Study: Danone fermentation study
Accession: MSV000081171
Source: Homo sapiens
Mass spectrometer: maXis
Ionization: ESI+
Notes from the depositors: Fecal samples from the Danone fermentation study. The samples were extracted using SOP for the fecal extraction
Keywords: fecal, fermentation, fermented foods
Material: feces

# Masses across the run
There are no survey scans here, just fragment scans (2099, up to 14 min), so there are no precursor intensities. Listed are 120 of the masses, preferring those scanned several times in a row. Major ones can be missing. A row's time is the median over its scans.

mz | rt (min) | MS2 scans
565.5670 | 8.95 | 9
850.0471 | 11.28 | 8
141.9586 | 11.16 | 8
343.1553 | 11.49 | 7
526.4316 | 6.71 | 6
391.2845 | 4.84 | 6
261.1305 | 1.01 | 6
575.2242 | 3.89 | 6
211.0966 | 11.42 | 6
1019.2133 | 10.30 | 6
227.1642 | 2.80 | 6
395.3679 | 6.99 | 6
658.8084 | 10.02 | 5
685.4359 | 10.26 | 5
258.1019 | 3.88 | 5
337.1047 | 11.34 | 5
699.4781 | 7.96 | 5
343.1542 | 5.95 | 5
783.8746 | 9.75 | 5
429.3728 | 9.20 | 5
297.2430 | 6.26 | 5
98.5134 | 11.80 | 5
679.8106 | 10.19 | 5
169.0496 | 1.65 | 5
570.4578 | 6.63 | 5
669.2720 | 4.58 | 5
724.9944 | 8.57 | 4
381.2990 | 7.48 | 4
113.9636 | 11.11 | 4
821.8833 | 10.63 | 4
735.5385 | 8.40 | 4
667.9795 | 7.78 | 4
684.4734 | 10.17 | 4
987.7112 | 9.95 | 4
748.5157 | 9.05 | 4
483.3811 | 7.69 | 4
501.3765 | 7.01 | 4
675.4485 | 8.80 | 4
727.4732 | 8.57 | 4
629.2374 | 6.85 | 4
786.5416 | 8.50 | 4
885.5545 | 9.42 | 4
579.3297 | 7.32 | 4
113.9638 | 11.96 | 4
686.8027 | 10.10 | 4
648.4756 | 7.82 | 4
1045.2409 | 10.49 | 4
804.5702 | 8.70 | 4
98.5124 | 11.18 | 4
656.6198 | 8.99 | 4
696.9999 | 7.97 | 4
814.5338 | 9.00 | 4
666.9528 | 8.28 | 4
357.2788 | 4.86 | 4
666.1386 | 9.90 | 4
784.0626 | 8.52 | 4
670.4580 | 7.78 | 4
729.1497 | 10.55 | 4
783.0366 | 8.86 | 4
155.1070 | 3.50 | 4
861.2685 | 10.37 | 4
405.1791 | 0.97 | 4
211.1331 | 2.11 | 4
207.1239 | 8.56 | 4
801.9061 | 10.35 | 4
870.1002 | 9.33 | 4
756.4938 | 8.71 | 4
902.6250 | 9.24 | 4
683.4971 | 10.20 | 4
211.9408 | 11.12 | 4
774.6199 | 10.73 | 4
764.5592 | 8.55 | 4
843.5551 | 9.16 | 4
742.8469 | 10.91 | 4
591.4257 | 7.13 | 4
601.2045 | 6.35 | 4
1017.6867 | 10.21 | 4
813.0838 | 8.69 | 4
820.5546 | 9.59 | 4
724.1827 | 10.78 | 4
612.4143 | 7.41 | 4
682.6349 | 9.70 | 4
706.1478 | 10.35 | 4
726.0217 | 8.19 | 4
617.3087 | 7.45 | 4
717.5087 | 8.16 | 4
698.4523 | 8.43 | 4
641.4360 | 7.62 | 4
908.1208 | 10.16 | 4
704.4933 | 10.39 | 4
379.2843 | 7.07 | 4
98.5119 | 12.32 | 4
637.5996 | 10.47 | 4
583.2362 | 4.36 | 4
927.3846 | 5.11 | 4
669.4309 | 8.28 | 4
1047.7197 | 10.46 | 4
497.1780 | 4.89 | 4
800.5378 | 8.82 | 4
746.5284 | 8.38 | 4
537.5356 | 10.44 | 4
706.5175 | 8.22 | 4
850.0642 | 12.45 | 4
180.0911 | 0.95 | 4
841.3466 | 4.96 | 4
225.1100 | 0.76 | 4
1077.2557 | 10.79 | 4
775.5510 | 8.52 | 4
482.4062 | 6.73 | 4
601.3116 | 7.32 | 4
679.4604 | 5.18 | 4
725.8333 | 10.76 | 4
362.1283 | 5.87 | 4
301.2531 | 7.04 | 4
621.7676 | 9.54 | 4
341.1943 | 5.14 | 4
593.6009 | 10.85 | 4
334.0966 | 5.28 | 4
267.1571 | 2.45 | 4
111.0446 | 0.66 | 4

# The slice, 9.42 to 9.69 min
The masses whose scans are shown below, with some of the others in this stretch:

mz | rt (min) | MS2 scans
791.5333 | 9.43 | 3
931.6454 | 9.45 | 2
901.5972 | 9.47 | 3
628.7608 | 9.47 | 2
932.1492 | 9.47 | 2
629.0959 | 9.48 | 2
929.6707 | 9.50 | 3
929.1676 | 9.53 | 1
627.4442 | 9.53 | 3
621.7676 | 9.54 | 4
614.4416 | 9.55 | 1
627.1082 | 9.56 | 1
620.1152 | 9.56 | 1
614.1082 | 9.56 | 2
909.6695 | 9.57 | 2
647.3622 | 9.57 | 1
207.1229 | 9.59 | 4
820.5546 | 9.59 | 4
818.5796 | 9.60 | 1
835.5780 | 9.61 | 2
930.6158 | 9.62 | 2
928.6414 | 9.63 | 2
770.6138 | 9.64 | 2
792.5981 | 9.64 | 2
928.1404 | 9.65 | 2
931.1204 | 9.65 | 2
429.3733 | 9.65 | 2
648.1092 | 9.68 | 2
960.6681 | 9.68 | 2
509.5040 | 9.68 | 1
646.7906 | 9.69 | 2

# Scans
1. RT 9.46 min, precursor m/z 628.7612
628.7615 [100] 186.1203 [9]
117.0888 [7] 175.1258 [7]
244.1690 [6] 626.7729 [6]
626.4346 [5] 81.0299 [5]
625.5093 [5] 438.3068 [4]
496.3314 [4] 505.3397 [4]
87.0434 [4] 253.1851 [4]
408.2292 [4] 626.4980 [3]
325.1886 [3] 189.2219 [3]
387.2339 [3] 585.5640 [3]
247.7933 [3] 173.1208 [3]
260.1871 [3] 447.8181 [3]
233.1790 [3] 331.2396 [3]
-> Reads as inorganic or metal-containing ion. A better scan would help confirm this. Estimated probability 0.77.

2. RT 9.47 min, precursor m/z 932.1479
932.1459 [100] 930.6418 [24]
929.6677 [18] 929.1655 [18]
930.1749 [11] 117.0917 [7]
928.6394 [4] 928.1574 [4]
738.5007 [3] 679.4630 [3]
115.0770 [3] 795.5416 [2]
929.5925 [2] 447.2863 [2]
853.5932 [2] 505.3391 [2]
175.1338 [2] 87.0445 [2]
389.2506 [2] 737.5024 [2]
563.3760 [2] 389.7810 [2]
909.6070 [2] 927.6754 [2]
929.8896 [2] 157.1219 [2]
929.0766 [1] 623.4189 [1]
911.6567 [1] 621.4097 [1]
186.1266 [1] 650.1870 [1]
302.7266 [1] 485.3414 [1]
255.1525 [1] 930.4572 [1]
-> Fragments with one fitting formula: 117.0917 C6H13O2+, 87.0445 C4H7O2+.

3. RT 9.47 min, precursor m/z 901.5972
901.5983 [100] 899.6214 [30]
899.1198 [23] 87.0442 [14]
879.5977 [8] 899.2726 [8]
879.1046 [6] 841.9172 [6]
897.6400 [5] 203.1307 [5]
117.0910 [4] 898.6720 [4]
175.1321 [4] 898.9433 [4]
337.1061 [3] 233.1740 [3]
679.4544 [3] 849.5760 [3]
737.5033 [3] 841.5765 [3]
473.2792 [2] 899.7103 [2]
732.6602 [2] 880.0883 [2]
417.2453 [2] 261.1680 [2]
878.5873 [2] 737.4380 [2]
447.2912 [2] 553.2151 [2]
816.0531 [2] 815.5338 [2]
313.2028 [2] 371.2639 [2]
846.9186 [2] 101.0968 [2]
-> Fragments with one fitting formula: 117.0910 C6H13O2+, 101.0968 C6H13O+, 87.0442 C4H7O2+.

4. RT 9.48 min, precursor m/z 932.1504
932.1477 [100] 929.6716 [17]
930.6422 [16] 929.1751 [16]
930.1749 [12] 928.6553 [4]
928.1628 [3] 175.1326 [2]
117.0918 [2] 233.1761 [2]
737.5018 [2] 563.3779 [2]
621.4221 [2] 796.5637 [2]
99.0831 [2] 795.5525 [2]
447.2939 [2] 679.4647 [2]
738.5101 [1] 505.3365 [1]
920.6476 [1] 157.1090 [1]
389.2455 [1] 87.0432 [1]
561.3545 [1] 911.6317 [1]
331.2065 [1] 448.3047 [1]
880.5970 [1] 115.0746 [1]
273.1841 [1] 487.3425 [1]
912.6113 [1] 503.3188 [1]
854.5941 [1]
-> Fragments with one fitting formula: 117.0918 C6H13O2+, 87.0432 C4H7O2+.

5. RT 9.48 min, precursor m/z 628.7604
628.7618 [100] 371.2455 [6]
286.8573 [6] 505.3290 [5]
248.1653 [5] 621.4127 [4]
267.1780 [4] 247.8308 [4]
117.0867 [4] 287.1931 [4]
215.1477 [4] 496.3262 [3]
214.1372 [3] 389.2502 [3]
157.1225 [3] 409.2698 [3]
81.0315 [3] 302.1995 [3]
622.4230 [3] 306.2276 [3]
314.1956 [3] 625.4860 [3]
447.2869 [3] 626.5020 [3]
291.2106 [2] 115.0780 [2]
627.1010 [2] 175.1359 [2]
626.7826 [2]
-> Reads as inorganic or metal-containing ion. A better scan would help confirm this. Estimated probability 0.76.

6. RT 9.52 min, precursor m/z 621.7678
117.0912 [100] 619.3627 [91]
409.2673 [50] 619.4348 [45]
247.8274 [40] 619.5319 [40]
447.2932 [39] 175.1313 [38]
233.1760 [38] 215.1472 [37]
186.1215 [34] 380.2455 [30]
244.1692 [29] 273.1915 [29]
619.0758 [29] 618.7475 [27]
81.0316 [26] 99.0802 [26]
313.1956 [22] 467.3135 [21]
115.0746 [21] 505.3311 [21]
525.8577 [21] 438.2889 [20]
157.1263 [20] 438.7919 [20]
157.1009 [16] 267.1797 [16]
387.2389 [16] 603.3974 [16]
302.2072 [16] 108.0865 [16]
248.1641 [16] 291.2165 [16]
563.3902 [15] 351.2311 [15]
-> Fragments with one fitting formula: 157.1009 C12H13+, 117.0912 C6H13O2+.

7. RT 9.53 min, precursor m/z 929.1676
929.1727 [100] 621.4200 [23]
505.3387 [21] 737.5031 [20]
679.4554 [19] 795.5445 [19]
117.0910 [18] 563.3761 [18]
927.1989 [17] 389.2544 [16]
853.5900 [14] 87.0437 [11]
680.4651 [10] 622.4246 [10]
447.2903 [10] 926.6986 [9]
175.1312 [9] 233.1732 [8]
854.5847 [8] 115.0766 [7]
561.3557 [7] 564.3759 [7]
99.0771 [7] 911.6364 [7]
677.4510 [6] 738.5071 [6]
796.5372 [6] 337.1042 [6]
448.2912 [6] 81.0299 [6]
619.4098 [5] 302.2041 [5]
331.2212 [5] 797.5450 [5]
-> Fragments with one fitting formula: 117.0910 C6H13O2+, 87.0437 C4H7O2+.

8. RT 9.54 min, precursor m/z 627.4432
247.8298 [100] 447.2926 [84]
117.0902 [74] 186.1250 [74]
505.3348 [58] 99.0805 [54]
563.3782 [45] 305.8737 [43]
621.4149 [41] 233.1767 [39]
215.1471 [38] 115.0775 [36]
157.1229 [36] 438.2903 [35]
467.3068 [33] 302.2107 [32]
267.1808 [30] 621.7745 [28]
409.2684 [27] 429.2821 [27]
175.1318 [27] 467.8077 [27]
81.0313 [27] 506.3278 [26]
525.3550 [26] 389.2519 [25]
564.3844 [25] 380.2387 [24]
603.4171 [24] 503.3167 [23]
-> Fragments with one fitting formula: 157.1229 C9H17O2+, 99.0805 C6H11O+.

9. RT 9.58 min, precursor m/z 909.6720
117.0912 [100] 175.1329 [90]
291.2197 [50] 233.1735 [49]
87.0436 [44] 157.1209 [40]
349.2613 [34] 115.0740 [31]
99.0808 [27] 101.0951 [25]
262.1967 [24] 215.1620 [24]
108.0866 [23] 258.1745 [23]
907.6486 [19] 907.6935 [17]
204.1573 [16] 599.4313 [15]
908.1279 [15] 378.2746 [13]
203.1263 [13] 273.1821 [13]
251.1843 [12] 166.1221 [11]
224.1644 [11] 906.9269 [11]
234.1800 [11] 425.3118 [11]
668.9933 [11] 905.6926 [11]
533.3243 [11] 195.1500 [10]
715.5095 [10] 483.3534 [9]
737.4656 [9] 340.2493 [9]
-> Fragments with one fitting formula: 117.0912 C6H13O2+, 99.0808 C6H11O+, 87.0436 C4H7O2+.

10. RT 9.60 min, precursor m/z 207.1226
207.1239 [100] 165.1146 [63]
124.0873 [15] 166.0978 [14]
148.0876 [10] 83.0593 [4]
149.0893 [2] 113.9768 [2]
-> Ion C10H15N4O+, likely [M+H]+ of C10H14N4O; structure open.

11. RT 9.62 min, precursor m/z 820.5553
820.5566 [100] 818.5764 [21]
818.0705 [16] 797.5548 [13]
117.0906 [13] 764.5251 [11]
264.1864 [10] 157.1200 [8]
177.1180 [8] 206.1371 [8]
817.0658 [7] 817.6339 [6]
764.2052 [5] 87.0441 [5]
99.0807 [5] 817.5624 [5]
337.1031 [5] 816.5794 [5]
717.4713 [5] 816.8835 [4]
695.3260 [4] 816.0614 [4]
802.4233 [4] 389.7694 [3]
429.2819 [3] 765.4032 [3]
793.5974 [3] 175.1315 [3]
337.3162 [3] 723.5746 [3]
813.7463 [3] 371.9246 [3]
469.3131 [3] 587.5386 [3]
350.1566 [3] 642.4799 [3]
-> Fragments with one fitting formula: 99.0807 C6H11O+, 87.0441 C4H7O2+.

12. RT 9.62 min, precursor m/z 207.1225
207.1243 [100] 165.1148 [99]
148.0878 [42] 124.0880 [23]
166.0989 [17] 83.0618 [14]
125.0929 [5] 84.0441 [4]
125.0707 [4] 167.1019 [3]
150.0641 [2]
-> Ion C10H15N4O+, likely [M+H]+ of C10H14N4O; structure open.

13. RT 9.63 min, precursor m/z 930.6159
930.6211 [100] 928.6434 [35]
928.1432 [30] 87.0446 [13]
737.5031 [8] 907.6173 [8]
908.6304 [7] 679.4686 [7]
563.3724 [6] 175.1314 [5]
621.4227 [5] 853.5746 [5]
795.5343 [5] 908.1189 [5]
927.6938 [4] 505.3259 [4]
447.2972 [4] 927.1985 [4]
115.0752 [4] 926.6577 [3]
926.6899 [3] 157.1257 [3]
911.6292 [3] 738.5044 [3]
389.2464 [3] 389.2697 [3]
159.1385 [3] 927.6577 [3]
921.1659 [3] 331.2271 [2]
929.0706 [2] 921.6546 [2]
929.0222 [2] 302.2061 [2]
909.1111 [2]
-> Fragments with one fitting formula: 159.1385 C9H19O2+, 87.0446 C4H7O2+.

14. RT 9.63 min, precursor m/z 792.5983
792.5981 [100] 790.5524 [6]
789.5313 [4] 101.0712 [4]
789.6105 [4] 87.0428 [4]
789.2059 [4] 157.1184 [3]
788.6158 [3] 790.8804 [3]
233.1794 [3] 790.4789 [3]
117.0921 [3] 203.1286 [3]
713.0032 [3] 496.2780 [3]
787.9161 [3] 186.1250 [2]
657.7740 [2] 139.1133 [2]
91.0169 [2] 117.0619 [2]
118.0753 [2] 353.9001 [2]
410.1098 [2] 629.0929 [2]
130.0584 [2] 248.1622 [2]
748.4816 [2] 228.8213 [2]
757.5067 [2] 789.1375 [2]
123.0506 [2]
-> Composition C44H83NNaO9+; not identified further. This ion alone may not settle the call.

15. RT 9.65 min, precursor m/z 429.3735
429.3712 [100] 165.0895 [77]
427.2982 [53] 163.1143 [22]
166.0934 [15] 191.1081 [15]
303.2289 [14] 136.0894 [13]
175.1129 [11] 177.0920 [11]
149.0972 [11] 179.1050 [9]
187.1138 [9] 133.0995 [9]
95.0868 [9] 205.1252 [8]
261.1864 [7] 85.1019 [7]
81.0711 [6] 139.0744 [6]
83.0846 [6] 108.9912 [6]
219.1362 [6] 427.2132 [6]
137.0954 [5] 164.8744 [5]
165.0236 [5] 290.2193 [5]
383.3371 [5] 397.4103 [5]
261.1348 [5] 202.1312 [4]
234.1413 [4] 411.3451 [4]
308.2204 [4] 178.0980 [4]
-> Composition C29H49O2+; not identified further. A better scan would help confirm this.

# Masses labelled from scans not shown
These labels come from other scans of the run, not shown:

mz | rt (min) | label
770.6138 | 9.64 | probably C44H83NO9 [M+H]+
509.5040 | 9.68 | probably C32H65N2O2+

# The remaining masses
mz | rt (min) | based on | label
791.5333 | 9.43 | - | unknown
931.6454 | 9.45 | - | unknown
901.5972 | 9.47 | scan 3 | unknown
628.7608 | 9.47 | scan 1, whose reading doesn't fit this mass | unknown
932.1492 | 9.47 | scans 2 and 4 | unknown
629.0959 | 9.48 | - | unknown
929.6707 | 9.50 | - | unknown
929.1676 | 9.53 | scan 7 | unknown
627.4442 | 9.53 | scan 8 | unknown
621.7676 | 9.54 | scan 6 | unknown
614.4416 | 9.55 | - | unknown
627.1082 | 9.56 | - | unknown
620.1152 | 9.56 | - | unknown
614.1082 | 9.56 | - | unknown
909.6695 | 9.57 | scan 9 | unknown
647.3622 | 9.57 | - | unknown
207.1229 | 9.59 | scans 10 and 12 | probably C10H14N4O [M+H]+
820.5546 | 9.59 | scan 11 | unknown
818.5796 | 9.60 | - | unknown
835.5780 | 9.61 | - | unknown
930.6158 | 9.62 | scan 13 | unknown
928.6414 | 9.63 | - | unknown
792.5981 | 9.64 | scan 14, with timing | probably [M+Na]+ of the molecule that gives 770.6138 (C44H83NO9)
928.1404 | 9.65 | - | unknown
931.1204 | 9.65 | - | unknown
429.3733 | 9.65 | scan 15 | probably C29H49O2+
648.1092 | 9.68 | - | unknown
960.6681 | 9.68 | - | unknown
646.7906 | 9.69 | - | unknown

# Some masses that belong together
- At 9.64 min, 2 masses probably come from one molecule, C44H83NO9: 770.6138 [M+H]+ and 792.5981 [M+Na]+.